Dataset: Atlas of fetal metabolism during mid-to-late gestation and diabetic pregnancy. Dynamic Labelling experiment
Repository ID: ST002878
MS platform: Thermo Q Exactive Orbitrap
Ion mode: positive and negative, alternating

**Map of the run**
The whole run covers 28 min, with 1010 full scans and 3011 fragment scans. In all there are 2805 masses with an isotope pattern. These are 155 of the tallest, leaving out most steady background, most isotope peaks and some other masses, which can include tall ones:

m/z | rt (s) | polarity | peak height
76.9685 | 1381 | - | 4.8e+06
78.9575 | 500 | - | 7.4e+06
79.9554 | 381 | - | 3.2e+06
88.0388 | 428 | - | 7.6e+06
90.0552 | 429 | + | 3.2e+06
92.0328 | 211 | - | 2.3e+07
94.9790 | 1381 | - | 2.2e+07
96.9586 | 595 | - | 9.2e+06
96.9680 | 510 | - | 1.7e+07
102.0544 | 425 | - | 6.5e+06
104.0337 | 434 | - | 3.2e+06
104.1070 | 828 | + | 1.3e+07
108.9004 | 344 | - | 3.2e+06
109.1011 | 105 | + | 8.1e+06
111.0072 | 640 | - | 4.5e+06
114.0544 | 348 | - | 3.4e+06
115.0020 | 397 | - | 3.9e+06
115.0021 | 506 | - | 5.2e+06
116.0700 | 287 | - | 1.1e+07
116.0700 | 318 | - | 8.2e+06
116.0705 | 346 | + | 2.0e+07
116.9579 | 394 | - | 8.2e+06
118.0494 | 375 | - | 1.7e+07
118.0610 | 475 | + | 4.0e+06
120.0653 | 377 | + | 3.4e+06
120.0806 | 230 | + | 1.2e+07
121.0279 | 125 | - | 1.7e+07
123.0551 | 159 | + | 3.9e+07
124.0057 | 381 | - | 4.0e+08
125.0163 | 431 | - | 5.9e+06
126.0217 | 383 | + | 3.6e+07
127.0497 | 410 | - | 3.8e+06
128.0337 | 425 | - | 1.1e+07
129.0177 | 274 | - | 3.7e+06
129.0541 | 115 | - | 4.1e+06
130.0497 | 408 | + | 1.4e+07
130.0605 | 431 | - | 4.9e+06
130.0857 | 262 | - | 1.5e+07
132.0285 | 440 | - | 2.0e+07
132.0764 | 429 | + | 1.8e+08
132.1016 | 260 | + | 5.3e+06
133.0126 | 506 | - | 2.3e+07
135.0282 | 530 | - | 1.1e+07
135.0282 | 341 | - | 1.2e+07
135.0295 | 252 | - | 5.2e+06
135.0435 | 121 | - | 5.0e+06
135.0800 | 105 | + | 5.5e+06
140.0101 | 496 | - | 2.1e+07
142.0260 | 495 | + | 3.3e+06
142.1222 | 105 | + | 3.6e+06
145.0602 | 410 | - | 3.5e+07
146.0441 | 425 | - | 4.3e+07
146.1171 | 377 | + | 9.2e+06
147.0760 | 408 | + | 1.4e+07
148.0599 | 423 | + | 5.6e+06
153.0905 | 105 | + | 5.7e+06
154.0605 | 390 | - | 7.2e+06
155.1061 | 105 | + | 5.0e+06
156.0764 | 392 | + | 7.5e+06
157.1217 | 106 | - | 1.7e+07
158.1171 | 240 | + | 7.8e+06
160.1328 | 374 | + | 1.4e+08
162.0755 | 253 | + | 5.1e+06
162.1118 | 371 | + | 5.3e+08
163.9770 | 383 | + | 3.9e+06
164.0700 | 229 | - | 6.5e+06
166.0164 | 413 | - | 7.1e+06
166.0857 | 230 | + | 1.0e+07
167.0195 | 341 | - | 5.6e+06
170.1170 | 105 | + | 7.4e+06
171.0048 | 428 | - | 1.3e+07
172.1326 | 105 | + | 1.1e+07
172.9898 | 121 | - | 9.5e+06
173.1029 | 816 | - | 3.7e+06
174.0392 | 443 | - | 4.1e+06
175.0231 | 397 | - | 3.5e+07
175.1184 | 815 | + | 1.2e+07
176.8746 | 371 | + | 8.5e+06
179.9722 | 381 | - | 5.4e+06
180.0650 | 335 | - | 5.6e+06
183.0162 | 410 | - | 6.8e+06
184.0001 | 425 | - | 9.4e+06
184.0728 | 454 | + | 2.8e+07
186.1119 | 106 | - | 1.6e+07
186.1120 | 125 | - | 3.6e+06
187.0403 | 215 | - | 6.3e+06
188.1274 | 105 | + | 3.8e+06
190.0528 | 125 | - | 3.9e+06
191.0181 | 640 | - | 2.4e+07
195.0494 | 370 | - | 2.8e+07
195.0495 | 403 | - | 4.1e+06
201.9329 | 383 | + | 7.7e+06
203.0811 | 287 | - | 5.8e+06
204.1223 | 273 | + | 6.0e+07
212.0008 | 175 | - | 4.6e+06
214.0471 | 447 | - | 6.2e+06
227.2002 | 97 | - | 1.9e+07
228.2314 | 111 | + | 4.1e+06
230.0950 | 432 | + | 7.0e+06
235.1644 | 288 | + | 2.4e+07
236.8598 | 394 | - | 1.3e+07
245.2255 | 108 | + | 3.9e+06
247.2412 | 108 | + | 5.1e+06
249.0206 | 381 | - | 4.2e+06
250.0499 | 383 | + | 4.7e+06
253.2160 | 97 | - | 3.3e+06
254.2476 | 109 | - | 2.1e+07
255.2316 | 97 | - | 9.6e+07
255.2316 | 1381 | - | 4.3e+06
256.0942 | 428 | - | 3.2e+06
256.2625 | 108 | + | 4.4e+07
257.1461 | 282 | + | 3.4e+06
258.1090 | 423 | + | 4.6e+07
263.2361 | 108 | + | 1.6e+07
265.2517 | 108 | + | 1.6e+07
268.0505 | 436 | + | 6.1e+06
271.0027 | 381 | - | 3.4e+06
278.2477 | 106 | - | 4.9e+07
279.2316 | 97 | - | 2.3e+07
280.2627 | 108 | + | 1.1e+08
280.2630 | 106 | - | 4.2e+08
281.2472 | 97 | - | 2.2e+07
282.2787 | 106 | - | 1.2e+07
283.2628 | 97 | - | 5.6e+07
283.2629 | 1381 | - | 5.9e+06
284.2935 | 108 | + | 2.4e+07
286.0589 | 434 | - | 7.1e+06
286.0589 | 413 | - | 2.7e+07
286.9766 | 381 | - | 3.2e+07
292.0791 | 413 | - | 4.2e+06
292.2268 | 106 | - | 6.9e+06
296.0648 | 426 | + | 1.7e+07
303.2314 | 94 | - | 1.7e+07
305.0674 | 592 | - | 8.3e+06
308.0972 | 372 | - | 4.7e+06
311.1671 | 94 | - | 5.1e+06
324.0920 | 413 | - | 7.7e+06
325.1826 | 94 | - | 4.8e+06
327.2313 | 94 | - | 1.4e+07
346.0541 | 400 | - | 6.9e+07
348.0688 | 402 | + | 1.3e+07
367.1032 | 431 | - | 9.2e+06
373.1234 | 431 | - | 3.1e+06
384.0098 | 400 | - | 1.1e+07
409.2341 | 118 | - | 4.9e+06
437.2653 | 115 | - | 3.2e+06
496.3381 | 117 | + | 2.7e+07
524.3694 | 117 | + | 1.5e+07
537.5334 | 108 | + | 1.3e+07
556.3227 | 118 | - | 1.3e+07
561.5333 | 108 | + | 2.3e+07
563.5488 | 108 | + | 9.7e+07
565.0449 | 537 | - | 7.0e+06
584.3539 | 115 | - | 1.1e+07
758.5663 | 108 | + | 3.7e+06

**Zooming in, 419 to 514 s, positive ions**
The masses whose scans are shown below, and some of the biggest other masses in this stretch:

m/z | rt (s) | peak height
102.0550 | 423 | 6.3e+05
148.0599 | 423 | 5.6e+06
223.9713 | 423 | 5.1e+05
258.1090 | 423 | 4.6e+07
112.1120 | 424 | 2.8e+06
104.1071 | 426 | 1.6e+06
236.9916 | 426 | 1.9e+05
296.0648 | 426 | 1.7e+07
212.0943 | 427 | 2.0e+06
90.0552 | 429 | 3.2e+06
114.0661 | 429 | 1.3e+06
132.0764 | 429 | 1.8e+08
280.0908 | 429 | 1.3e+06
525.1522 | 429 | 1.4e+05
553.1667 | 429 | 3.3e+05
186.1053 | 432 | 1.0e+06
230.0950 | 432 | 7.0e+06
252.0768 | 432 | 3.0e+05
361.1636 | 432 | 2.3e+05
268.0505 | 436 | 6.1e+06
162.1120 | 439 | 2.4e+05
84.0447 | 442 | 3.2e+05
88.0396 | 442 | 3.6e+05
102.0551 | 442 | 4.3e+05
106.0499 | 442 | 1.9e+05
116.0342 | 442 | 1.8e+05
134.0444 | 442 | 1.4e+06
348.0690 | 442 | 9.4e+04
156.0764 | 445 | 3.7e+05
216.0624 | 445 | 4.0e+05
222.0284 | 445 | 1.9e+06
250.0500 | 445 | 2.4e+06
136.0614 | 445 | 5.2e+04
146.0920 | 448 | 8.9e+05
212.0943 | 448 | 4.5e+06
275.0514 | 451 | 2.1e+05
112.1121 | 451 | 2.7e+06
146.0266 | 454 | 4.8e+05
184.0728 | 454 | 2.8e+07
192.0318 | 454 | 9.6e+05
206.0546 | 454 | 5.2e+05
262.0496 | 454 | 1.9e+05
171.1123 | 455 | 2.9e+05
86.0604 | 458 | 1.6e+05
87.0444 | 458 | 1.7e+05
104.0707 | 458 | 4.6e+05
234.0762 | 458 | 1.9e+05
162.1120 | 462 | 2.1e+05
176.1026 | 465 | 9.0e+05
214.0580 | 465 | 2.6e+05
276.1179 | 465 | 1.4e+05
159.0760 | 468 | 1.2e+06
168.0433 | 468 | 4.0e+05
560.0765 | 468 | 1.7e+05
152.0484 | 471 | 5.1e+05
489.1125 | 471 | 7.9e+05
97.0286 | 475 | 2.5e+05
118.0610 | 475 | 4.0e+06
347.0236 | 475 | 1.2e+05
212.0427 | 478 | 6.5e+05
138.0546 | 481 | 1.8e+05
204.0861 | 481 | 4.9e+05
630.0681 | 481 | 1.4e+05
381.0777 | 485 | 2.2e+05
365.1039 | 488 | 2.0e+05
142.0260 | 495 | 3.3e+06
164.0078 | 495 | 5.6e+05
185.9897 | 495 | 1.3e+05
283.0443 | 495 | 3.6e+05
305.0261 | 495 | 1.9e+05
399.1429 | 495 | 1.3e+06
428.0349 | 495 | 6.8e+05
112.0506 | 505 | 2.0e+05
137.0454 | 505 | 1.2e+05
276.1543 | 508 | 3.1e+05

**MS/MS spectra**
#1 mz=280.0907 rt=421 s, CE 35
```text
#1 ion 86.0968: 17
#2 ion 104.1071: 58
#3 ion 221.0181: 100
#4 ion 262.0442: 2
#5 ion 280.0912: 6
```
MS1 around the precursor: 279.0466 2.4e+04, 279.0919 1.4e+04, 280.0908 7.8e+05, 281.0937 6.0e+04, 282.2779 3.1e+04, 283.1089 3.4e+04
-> Best structure, with high confidence: Glycero-3-phosphocholine, C[N+](C)(C)CCOP(=O)([O-])OCC(O)CO (C8H20NO6P, [M+Na]+). (p = 0.98). Class: Glycerophospholipids.
Peak formulas, by exact mass:
  m/z 86.0968 C5H12N+
  m/z 104.1071 C5H14NO+ choline
  m/z 221.0181 C5H11NaO6P+ from *CCOP(=O)([O-])OCC(O)CO
  m/z 280.0912 C8H20NNaO6P+ precursor
Candidates for C8H20NO6P [M+Na]+, with the chance of each:
  Glycero-3-phosphocholine, C[N+](C)(C)CCOP(=O)([O-])OCC(O)CO, p=98%
  not listed, p=2%

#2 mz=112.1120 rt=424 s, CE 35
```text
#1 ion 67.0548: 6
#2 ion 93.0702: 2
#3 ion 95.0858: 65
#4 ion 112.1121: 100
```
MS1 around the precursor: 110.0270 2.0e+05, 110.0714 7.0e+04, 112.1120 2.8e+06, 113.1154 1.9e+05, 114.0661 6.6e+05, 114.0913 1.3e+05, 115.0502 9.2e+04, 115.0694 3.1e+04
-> The ion is C7H14N+. (p = 1.00).
Peak formulas, by exact mass:
  m/z 67.0548 C5H7+ (C2H7N lost)
  m/z 95.0858 C7H11+ (NH3 lost)
  m/z 112.1121 C7H14N+ precursor

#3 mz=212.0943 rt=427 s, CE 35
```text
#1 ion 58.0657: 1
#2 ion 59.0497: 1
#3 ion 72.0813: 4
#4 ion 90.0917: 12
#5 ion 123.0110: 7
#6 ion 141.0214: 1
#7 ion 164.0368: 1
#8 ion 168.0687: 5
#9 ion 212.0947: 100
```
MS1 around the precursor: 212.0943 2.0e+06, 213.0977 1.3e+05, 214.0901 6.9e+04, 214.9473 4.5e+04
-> The ion is C7H18NO4S+. (p = 1.00). Class: Organic sulfonic acids and derivatives.
Peak formulas, by exact mass:
  m/z 58.0657 C3H8N+
  m/z 59.0497 C3H7O+
  m/z 72.0813 C4H10N+
  m/z 90.0917 C4H12NO+
  m/z 123.0110 C3H7O3S+ (C4H11NO lost)
  m/z 141.0214 C3H9O4S+ (C4H9N lost)
  m/z 164.0368 C5H10NO3S+
  m/z 168.0687 C5H14NO3S+ (C2H4O lost)
  m/z 212.0947 C7H18NO4S+ precursor

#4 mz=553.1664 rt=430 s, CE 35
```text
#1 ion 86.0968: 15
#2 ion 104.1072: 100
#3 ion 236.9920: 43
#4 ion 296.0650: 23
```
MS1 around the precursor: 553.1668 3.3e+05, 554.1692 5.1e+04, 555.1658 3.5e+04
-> Appears at about the same time as scan 1, and together they fit one molecule, C8H20NO6P, as [M+Na]+ there and [2M+K]+ here. So this ion is probably C16H40KN2O12P2+.
Peak formulas, by exact mass:
  m/z 86.0968 C5H12N+
  m/z 104.1072 C5H14NO+

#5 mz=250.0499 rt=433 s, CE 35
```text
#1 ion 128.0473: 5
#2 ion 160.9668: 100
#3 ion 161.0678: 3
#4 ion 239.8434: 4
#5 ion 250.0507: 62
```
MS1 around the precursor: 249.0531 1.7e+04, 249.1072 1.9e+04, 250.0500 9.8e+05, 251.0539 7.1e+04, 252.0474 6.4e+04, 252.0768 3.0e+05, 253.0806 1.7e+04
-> Reads as inorganic or metal-containing ion. (p = 0.65)

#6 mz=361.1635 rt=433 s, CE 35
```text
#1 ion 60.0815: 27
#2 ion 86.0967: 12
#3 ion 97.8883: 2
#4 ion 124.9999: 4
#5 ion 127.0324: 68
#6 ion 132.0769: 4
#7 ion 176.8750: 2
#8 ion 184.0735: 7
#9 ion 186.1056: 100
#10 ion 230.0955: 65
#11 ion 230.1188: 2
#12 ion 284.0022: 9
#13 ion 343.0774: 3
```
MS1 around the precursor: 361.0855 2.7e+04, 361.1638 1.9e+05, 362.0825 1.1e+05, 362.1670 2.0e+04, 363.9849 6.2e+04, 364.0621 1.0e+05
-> By mass alone: 86.0967 C5H12N+, 60.0815 C3H10N+.

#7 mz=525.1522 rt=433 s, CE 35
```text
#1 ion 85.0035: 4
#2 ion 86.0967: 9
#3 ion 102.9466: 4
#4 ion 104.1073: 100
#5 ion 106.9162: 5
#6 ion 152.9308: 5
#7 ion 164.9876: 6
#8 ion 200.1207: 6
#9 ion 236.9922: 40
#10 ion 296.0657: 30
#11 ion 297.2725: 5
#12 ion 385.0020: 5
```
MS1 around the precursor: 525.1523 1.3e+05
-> By mass alone: 104.1073 C5H14NO+, 86.0967 C5H12N+. Often a marker: 104.1073 (choline); isomers are possible.

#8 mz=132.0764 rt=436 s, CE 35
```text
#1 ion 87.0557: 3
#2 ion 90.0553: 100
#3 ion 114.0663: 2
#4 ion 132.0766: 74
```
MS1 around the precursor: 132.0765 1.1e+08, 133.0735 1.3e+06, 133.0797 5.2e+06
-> Likely Creatine, CN(CC(=O)O)C(=N)N (C4H9N3O2, [M+H]+). (p = 0.86). Class: Carboxylic acids and derivatives.
Peak formulas, by exact mass:
  m/z 90.0553 C3H8NO2+ (CH2N2 lost)
  m/z 132.0766 C4H10N3O2+ precursor
Candidates for C4H9N3O2 [M+H]+, with the chance of each:
  Creatine, CN(CC(=O)O)C(=N)N, p=86%
  not listed, p=14%

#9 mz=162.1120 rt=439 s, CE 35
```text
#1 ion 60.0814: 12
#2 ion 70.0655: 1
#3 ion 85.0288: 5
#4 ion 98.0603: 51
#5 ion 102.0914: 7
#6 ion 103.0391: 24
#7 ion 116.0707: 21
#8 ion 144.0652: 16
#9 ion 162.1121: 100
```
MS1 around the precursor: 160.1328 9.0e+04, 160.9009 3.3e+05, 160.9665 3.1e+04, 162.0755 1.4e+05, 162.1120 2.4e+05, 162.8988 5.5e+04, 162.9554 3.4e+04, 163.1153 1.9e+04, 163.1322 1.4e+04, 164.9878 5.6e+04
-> The ion is C7H16NO3+. (p = 1.00).
Peak formulas, by exact mass:
  m/z 60.0814 C3H10N+
  m/z 85.0288 C4H5O2+
  m/z 98.0603 C5H8NO+
  m/z 102.0914 C5H12NO+ (C2H4O2 lost)
  m/z 103.0391 C4H7O3+ (C3H9N lost)
  m/z 116.0707 C5H10NO2+ (C2H6O lost)
  m/z 162.1121 C7H16NO3+ precursor

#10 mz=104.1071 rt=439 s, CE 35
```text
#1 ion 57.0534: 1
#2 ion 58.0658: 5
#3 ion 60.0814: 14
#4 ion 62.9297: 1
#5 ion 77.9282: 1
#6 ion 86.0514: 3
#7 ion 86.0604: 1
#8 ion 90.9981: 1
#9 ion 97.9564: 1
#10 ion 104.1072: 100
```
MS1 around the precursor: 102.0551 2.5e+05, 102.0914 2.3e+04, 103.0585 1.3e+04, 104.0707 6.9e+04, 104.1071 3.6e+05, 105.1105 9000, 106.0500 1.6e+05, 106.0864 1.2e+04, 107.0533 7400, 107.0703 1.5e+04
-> This mass peaks at the same time as that of scan 1, which has this ion among its fragments, so it may be a piece formed before the scan. Without that clue: Ion formula probably C5H14NO+. A better scan would help confirm this. (p = 0.90).
Peak formulas, by exact mass:
  m/z 58.0658 C3H8N+ (C2H6O lost)
  m/z 60.0814 C3H10N+ (C2H4O lost)
  m/z 104.1072 C5H14NO+ precursor

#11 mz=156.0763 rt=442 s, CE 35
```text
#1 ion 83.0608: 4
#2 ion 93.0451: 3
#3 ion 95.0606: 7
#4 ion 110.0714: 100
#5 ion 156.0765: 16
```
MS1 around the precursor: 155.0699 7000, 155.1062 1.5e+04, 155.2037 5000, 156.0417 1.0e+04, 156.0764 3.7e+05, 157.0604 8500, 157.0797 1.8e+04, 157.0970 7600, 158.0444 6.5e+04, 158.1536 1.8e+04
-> Neutral formula C6H9N3O2 ([M+H]+); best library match histidine, SMILES NC(Cc1cnc[nH]1)C(=O)O. Class: Carboxylic acids and derivatives.
Peak formulas, by exact mass:
  m/z 83.0608 C4H7N2+ from *Cc1cnc[nH]1
  m/z 93.0451 C5H5N2+ (CH5NO2 lost)
  m/z 95.0606 C5H7N2+ (CH3NO2 lost)
  m/z 110.0714 C5H8N3+ histidine immonium
  m/z 156.0765 C6H10N3O2+ precursor

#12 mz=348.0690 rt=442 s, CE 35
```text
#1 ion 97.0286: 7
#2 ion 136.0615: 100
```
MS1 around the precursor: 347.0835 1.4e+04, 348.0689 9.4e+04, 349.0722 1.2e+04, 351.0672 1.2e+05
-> Tentatively adenosine 5'-monophosphate, Nc1ncnc2c1ncn2C1OC(COP(=O)(O)O)C(O)C1O or a related isomer (C10H14N5O7P, [M+H]+). A better scan would help confirm this. (p = 0.69).
Peak formulas, by exact mass:
  m/z 97.0286 C5H5O2+
  m/z 136.0615 C5H6N5+
Candidates for C10H14N5O7P [M+H]+, with the chance of each:
  adenosine 5'-monophosphate, Nc1ncnc2c1ncn2C1OC(COP(=O)(O)O)C(O)C1O, p=40%
  2'-Adenylic acid, Nc1ncnc2c1ncn2C1OC(CO)C(O)C1OP(=O)(O)O, p=11%
  7-(5-O-phosphono-ribofuranosyl)-7H-purin-2-amine, N=c1nc2ncn(C3OC(COP(=O)(O)O)C(O)C3O)c2c[nH]1, p=4%
  3'-AMP, Nc1ncnc2c1ncn2C1OC(CO)C(OP(=O)(O)O)C1O, p=3%
  N=c1ncn(C2OC(COP(=O)(O)O)C(O)C2O)c2nc[nH]c12, p=3%
  not listed, p=39%

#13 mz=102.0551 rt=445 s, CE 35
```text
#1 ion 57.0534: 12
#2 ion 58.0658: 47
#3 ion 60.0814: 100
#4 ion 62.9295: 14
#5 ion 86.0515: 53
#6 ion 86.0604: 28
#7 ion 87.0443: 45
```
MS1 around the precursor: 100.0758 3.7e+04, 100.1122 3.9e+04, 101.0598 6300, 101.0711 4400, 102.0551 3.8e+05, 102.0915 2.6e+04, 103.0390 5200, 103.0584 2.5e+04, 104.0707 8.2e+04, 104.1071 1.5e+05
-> Ion formula probably C4H8NO2+. A better scan would help confirm this. Much of the strong signal is not assigned to this ion.

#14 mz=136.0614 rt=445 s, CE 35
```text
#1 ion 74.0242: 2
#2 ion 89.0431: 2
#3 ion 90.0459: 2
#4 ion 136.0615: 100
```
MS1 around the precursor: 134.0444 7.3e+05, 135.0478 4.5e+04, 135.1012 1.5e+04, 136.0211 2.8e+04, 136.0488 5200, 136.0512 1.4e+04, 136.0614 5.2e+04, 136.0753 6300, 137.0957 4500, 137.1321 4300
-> Ion formula probably C5H6N5+. A better scan would help confirm this. The spectrum may be mixed.

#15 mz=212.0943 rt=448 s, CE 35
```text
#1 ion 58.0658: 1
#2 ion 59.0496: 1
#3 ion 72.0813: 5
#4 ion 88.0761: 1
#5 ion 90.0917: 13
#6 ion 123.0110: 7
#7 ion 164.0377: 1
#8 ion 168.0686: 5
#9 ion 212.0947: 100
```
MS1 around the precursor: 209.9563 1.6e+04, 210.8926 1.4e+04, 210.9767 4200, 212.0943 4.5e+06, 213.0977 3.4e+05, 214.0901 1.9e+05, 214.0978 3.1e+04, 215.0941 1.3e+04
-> The ion is C7H18NO4S+. (p = 1.00). Class: Organic sulfonic acids and derivatives.
Peak formulas, by exact mass:
  m/z 58.0658 C3H8N+
  m/z 59.0496 C3H7O+
  m/z 72.0813 C4H10N+
  m/z 88.0761 C4H10NO+
  m/z 90.0917 C4H12NO+
  m/z 123.0110 C3H7O3S+ (C4H11NO lost)
  m/z 164.0377 C5H10NO3S+
  m/z 168.0686 C5H14NO3S+ (C2H4O lost)
  m/z 212.0947 C7H18NO4S+ precursor

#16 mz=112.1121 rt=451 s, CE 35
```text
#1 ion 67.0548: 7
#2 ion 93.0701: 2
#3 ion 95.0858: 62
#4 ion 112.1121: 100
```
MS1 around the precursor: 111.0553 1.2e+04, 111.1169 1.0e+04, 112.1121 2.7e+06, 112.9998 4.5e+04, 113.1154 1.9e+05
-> The ion is C7H14N+. (p = 1.00).
Peak formulas, by exact mass:
  m/z 67.0548 C5H7+ (C2H7N lost)
  m/z 95.0858 C7H11+ (NH3 lost)
  m/z 112.1121 C7H14N+ precursor

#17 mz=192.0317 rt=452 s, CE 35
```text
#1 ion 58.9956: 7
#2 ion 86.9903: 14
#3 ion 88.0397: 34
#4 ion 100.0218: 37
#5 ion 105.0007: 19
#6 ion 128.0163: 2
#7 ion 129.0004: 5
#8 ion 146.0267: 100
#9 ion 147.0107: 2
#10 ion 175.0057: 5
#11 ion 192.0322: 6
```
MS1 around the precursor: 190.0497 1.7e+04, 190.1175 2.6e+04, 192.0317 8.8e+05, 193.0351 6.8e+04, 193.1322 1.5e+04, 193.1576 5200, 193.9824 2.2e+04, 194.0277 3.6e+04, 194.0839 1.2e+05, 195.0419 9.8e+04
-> [M+H]+ of C6H9NO4S; best candidate, uncertain: 2-methyl-1,3-thiazolidine-2,4-dicarboxylic acid, CC1(C(=O)O)NC(C(=O)O)CS1. (p = 0.50). Class: Carboxylic acids and derivatives.
Peak formulas, by exact mass:
  m/z 58.9956 C2H3S+
  m/z 86.9903 C3H3OS+
  m/z 88.0397 C3H6NO2+
  m/z 100.0218 C4H6NS+ (C2H4O4 lost)
  m/z 105.0007 C3H5O2S+ (C3H5NO2 lost)
  m/z 129.0004 C5H5O2S+ (CH5NO2 lost)
  m/z 146.0267 C5H8NO2S+ (CH2O2 lost)
  m/z 175.0057 C6H7O4S+ (NH3 lost)
  m/z 192.0322 C6H10NO4S+ precursor
Candidates for C6H9NO4S [M+H]+, with the chance of each:
  2-methyl-1,3-thiazolidine-2,4-dicarboxylic acid, CC1(C(=O)O)NC(C(=O)O)CS1, p=50%
  2-(carboxymethyl)-1,3-thiazolidine-4-carboxylic acid, O=C(O)CC1NC(C(=O)O)CS1, p=8%
  2-methyl-1,3-thiazolidine-2,5-dicarboxylic acid, CC1(C(=O)O)NCC(C(=O)O)S1, p=5%
  thiomorpholine-3,5-dicarboxylic acid, O=C(O)C1CSCC(C(=O)O)N1, p=4%
  not listed, p=33%

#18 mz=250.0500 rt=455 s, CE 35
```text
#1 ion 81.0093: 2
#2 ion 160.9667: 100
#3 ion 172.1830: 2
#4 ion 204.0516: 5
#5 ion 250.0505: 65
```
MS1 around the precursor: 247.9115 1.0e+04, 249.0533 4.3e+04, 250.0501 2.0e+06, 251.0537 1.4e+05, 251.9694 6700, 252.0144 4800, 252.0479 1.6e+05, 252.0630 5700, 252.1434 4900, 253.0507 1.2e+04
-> Reads as inorganic or metal-containing ion. (p = 0.65)

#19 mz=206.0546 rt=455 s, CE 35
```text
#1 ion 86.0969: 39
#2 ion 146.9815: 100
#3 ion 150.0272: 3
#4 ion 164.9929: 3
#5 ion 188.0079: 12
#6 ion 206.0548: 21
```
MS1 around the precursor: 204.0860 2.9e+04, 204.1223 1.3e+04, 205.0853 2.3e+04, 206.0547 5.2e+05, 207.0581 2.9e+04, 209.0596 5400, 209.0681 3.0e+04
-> Likely Phosphocholine, C[N+](C)(C)CCOP(=O)([O-])O (C5H14NO4P, [M+Na]+). (p = 0.88). Class: Organic phosphoric acids and derivatives.
Peak formulas, by exact mass:
  m/z 86.0969 C5H12N+
  m/z 146.9815 C2H5NaO4P+ (C3H9N lost)
  m/z 206.0548 C5H14NNaO4P+ precursor
Candidates for C5H14NO4P [M+Na]+, with the chance of each:
  Phosphocholine, C[N+](C)(C)CCOP(=O)([O-])O, p=88%
  not listed, p=12%

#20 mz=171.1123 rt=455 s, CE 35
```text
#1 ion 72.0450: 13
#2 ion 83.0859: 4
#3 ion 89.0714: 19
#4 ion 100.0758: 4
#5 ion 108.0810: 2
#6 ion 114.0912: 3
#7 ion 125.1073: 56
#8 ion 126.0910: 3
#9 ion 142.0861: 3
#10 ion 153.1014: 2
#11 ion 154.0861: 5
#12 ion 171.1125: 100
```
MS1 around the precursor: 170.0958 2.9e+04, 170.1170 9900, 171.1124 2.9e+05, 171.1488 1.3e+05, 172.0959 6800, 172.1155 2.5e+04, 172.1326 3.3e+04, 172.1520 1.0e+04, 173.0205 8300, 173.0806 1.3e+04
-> The ion is C8H15N2O2+. (p = 0.99).
Peak formulas, by exact mass:
  m/z 72.0450 C3H6NO+ (C5H9NO lost)
  m/z 83.0859 C6H11+ (C2H4N2O2 lost)
  m/z 89.0714 C3H9N2O+ (C5H6O lost)
  m/z 100.0758 C5H10NO+ (C3H5NO lost)
  m/z 108.0810 C7H10N+ (CH5NO2 lost)
  m/z 114.0912 C6H12NO+ (C2H3NO lost)
  m/z 125.1073 C7H13N2+ (CH2O2 lost)
  m/z 126.0910 C7H12NO+ (CH3NO lost)
  m/z 142.0861 C7H12NO2+ (CH3N lost)
  m/z 154.0861 C8H12NO2+ (NH3 lost)
  m/z 171.1125 C8H15N2O2+ precursor

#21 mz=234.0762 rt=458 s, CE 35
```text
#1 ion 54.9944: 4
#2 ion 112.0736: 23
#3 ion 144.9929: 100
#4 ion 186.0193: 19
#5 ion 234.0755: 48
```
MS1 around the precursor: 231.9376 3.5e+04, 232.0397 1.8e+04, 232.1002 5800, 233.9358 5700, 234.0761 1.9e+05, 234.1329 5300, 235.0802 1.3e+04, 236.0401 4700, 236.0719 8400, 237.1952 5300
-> [M+Na]+ of C7H17NO4S; best candidate, uncertain: C[N+](C)(CCO)CCCS(=O)(=O)[O-]. (p = 0.52). Class: Organic sulfonic acids and derivatives.
Peak formulas, by exact mass:
  m/z 112.0736 C4H11NNaO+
  m/z 144.9929 C3H6NaO3S+ (C4H11NO lost)
  m/z 234.0755 C7H17NNaO4S+ precursor
Candidates for C7H17NO4S [M+Na]+, with the chance of each:
  C[N+](C)(CCO)CCCS(=O)(=O)[O-], p=52%
  not listed, p=48%

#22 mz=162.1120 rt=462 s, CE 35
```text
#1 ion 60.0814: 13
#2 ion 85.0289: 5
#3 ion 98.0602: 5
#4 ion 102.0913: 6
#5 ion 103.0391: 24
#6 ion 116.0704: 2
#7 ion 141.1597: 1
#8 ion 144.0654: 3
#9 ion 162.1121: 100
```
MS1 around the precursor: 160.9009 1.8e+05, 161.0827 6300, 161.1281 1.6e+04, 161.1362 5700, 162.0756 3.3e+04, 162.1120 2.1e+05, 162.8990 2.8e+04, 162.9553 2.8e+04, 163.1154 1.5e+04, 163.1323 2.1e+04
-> The ion is C7H16NO3+. (p = 1.00).
Peak formulas, by exact mass:
  m/z 60.0814 C3H10N+
  m/z 85.0289 C4H5O2+
  m/z 98.0602 C5H8NO+
  m/z 102.0913 C5H12NO+ (C2H4O2 lost)
  m/z 103.0391 C4H7O3+ (C3H9N lost)
  m/z 116.0704 C5H10NO2+ (C2H6O lost)
  m/z 162.1121 C7H16NO3+ precursor

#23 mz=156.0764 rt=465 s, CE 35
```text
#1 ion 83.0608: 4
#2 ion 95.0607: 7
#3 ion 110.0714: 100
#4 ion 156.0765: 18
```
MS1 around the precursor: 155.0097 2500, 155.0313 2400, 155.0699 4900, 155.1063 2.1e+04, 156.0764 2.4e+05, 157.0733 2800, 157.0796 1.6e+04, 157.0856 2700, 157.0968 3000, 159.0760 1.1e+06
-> Best structure, with high confidence: histidine, NC(Cc1c[nH]cn1)C(=O)O (C6H9N3O2, [M+H]+). (p = 0.91). Class: Carboxylic acids and derivatives.
Peak formulas, by exact mass:
  m/z 95.0607 C5H7N2+ (CH3NO2 lost)
  m/z 110.0714 C5H8N3+ histidine immonium
  m/z 156.0765 C6H10N3O2+ precursor
Candidates for C6H9N3O2 [M+H]+, with the chance of each:
  histidine, NC(Cc1c[nH]cn1)C(=O)O, p=91%
  not listed, p=9%

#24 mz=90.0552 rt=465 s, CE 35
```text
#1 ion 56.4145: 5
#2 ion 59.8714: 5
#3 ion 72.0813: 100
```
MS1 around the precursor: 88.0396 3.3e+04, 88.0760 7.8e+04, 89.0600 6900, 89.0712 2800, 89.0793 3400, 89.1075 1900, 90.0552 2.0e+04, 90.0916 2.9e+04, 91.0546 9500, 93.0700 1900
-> This mass peaks at the same time as that of scan 8, which has this ion among its fragments, so it may be a piece broken off in the ion source. From this scan alone: The ion is C3H8NO2+. A better scan would help confirm this. Much of the strong signal is not assigned to this ion. The spectrum may be mixed.

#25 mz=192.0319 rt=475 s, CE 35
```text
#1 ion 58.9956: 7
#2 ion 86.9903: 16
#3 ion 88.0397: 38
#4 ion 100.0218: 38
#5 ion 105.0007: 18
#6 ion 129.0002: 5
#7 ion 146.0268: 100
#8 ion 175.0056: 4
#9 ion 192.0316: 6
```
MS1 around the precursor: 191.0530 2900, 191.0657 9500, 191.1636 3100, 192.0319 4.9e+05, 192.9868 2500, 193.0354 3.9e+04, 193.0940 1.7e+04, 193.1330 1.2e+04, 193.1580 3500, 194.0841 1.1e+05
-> [M+H]+ of C6H9NO4S; best candidate, uncertain: 2-methyl-1,3-thiazolidine-2,4-dicarboxylic acid, CC1(C(=O)O)NC(C(=O)O)CS1. (p = 0.50). Class: Carboxylic acids and derivatives.
Peak formulas, by exact mass:
  m/z 58.9956 C2H3S+
  m/z 86.9903 C3H3OS+
  m/z 88.0397 C3H6NO2+
  m/z 100.0218 C4H6NS+ (C2H4O4 lost)
  m/z 105.0007 C3H5O2S+ (C3H5NO2 lost)
  m/z 129.0002 C5H5O2S+ (CH5NO2 lost)
  m/z 146.0268 C5H8NO2S+ (CH2O2 lost)
  m/z 175.0056 C6H7O4S+ (NH3 lost)
  m/z 192.0316 C6H10NO4S+ precursor
Candidates for C6H9NO4S [M+H]+, with the chance of each:
  2-methyl-1,3-thiazolidine-2,4-dicarboxylic acid, CC1(C(=O)O)NC(C(=O)O)CS1, p=50%
  2-(carboxymethyl)-1,3-thiazolidine-4-carboxylic acid, O=C(O)CC1NC(C(=O)O)CS1, p=8%
  2-methyl-1,3-thiazolidine-2,5-dicarboxylic acid, CC1(C(=O)O)NCC(C(=O)O)S1, p=5%
  thiomorpholine-3,5-dicarboxylic acid, O=C(O)C1CSCC(C(=O)O)N1, p=4%
  not listed, p=33%

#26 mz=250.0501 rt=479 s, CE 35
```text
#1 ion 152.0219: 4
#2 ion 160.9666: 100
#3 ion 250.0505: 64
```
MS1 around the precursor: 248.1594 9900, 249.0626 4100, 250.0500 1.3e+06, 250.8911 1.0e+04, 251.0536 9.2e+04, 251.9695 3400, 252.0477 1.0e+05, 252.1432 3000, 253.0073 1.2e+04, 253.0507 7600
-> The ion is C7H17KNO4S+. Another ion of the same compound would help confirm this. (p = 0.97).
Peak formulas, by exact mass:
  m/z 160.9666 C3H6KO3S+ (C4H11NO lost)
  m/z 250.0505 C7H17KNO4S+ precursor

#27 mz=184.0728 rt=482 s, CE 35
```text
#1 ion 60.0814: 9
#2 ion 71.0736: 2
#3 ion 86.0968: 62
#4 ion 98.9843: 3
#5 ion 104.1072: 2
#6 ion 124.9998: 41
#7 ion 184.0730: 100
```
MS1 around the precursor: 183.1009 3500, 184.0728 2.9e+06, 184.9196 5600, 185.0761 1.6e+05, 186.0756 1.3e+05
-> This mass peaks at the same time as that of scan 19, and together they fit one molecule, C5H14NO4P, as [M+Na]+ there and [M+H]+ here. That would make the ion C5H15NO4P+.
Peak formulas, by exact mass:
  m/z 60.0814 C3H10N+
  m/z 86.0968 C5H12N+ (H3PO4 lost)
  m/z 98.9843 H4O4P+ (C5H11N lost)
  m/z 124.9998 C2H6O4P+ (C3H9N lost)
  m/z 184.0730 C5H15NO4P+ precursor

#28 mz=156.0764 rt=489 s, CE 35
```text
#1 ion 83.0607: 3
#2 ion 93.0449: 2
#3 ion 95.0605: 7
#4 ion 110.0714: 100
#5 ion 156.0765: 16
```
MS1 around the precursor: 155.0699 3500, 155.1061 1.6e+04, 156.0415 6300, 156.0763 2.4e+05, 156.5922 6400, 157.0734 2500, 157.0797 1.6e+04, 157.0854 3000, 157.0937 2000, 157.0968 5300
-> [M+H]+, C6H9N3O2, NC(Cc1cnc[nH]1)C(=O)O, histidine [level 2]. Class: Organic acids and derivatives / Carboxylic acids and derivatives.
Peak formulas, by exact mass:
  m/z 83.0607 C4H7N2+ from *Cc1cnc[nH]1
  m/z 93.0449 C5H5N2+ (CH5NO2 lost)
  m/z 95.0605 C5H7N2+ (CH3NO2 lost)
  m/z 110.0714 C5H8N3+ histidine immonium
  m/z 156.0765 C6H10N3O2+ precursor

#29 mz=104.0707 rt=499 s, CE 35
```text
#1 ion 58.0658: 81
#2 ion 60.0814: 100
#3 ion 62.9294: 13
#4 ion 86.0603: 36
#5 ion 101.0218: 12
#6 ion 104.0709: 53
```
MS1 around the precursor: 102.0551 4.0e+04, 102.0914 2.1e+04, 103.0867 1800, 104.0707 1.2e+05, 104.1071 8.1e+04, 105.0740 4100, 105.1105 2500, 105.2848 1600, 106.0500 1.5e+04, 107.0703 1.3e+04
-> The ion is C4H10NO2+. (p = 0.98).
Peak formulas, by exact mass:
  m/z 58.0658 C3H8N+ (CH2O2 lost)
  m/z 60.0814 C3H10N+ (CO2 lost)
  m/z 86.0603 C4H8NO+ (H2O lost)
  m/z 104.0709 C4H10NO2+ precursor

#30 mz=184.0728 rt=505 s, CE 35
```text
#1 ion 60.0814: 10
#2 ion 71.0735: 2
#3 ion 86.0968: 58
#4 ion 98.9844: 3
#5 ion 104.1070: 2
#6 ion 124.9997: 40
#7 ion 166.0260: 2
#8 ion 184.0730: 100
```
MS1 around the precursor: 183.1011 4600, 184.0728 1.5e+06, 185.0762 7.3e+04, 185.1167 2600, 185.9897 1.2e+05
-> This mass peaks at the same time as that of scan 19, and together they fit one molecule, C5H14NO4P, as [M+Na]+ there and [M+H]+ here. So this ion is probably C5H15NO4P+.
Peak formulas, by exact mass:
  m/z 60.0814 C3H10N+
  m/z 86.0968 C5H12N+ (H3PO4 lost)
  m/z 98.9844 H4O4P+ (C5H11N lost)
  m/z 124.9997 C2H6O4P+ (C3H9N lost)
  m/z 184.0730 C5H15NO4P+ precursor

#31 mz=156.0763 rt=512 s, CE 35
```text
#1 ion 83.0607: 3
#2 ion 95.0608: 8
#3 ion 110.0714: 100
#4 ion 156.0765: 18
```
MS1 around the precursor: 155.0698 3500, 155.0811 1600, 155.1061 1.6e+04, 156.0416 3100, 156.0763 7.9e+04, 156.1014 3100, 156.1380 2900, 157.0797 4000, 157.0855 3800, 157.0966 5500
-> Best structure, with high confidence: histidine, NC(Cc1c[nH]cn1)C(=O)O (C6H9N3O2, [M+H]+). (p = 0.91). Class: Carboxylic acids and derivatives.
Peak formulas, by exact mass:
  m/z 95.0608 C5H7N2+ (CH3NO2 lost)
  m/z 110.0714 C5H8N3+ histidine immonium
  m/z 156.0765 C6H10N3O2+ precursor
Candidates for C6H9N3O2 [M+H]+, with the chance of each:
  histidine, NC(Cc1c[nH]cn1)C(=O)O, p=91%
  not listed, p=9%

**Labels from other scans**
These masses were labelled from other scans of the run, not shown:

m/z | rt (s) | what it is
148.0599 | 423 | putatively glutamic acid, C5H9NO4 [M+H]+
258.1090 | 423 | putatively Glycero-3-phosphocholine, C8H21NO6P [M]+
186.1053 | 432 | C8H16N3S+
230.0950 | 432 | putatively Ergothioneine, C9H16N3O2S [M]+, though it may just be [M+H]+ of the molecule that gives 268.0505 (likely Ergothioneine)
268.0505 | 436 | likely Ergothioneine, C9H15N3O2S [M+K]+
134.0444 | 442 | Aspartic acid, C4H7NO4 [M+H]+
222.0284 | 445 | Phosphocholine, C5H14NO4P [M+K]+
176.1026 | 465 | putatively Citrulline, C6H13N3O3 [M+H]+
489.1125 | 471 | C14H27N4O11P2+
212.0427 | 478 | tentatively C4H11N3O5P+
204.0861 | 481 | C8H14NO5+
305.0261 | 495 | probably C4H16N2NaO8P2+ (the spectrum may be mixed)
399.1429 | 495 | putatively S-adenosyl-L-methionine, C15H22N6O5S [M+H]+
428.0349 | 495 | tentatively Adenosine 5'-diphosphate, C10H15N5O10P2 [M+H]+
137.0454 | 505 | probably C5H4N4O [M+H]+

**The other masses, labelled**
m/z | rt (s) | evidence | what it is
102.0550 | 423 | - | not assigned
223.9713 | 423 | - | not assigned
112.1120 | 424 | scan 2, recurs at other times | C7H14N+ (perhaps background, or a peak's tail)
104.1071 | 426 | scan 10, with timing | C5H14NO+, probably an in-source fragment of the molecule that gives 280.0908 (Glycero-3-phosphocholine)
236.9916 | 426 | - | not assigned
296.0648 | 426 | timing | probably [M+K]+ of the molecule that gives 280.0908 (Glycero-3-phosphocholine)
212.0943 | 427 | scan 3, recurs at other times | C7H18NO4S+ (perhaps background, or a peak's tail)
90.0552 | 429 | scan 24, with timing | C3H8NO2+, probably an in-source fragment of the molecule that gives 132.0764 (likely Creatine)
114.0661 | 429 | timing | probably [M+H-H2O]+ of the molecule that gives 132.0764 (likely Creatine)
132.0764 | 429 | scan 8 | likely Creatine, C4H9N3O2 [M+H]+
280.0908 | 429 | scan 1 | Glycero-3-phosphocholine, C8H20NO6P [M+Na]+
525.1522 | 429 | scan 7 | not assigned
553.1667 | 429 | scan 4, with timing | probably [2M+K]+ of the molecule that gives 280.0908 (Glycero-3-phosphocholine)
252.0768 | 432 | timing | probably [M+Na]+ of the molecule that gives 268.0505 (likely Ergothioneine)
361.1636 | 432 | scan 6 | not assigned
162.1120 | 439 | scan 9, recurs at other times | C7H16NO3+ (perhaps background, or a peak's tail)
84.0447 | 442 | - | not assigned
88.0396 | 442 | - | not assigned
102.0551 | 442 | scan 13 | tentatively C4H8NO2+ (the spectrum may be mixed)
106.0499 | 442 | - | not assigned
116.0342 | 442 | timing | probably [M+H-H2O]+ of the molecule that gives 134.0444 (Aspartic acid)
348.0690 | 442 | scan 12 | tentatively adenosine 5'-monophosphate or an isomer, C10H14N5O7P [M+H]+
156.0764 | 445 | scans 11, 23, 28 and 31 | putatively histidine, C6H9N3O2 [M+H]+
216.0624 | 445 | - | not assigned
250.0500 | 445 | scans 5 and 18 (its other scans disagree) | probably an inorganic or metal-containing ion
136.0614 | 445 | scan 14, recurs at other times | tentatively C5H6N5+ (the spectrum may be mixed) (perhaps background, or a peak's tail)
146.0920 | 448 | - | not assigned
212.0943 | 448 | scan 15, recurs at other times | C7H18NO4S+ (perhaps background, or a peak's tail)
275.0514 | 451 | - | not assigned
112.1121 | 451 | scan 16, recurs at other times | C7H14N+ (perhaps background, or a peak's tail)
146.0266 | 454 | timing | probably an in-source fragment of the molecule that gives 192.0318 (C6H9NO4S)
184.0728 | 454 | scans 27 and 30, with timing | probably [M+H]+ of the molecule that gives 206.0546 (likely Phosphocholine)
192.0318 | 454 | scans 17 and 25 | tentatively 2-methyl-1,3-thiazolidine-2,4-dicarboxylic acid, C6H9NO4S [M+H]+
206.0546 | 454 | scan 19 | likely Phosphocholine, C5H14NO4P [M+Na]+
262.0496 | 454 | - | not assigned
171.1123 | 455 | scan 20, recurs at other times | C8H15N2O2+ (perhaps background, or a peak's tail)
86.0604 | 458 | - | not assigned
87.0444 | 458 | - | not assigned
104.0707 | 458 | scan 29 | C4H10NO2+
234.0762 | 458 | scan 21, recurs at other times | tentatively C[N+](C)(CCO)CCCS(=O)(=O)[O-], C7H17NO4S [M+Na]+, usually a lab contaminant (perhaps background, or a peak's tail)
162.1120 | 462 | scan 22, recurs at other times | C7H16NO3+ (perhaps background, or a peak's tail)
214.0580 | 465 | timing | probably [M+K]+ of the molecule that gives 176.1026 (putatively Citrulline)
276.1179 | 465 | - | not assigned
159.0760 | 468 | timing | probably [M+H-NH3]+ of the molecule that gives 176.1026 (putatively Citrulline)
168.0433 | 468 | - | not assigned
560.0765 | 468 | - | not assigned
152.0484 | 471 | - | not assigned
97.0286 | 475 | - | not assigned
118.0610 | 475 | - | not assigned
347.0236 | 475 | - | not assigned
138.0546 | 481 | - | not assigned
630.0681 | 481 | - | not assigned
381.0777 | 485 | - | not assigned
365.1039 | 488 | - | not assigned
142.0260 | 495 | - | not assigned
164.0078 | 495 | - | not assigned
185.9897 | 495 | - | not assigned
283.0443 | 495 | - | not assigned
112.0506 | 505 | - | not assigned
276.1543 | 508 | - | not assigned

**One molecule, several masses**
- At 429 s, 3 masses probably come from one molecule, likely Creatine (C4H9N3O2): 132.0764 [M+H]+, 114.0661 [M+H-H2O]+ and 90.0552 fragment.
- At 429 s, 4 masses probably come from one molecule, Glycero-3-phosphocholine (C8H20NO6P): 280.0908 [M+Na]+, 296.0648 [M+K]+, 553.1667 [2M+K]+ and 104.1071 fragment.
- At 436 s, 2 masses probably come from one molecule, likely Ergothioneine (C9H15N3O2S): 268.0505 [M+K]+ and 252.0768 [M+Na]+.
- At 442 s, 2 masses probably come from one molecule, Aspartic acid (C4H7NO4): 134.0444 [M+H]+ and 116.0342 [M+H-H2O]+.
- At 454 s, 2 masses probably come from one molecule, likely Phosphocholine (C5H14NO4P): 206.0546 [M+Na]+ and 184.0728 [M+H]+.
- At 454 s, 2 masses probably come from one molecule, tentatively 2-methyl-1,3-thiazolidine-2,4-dicarboxylic acid (C6H9NO4S): 192.0318 [M+H]+ and 146.0266 fragment.
- At 465 s, 3 masses probably come from one molecule, putatively Citrulline (C6H13N3O3): 176.1026 [M+H]+, 214.0580 [M+K]+ and 159.0760 [M+H-NH3]+.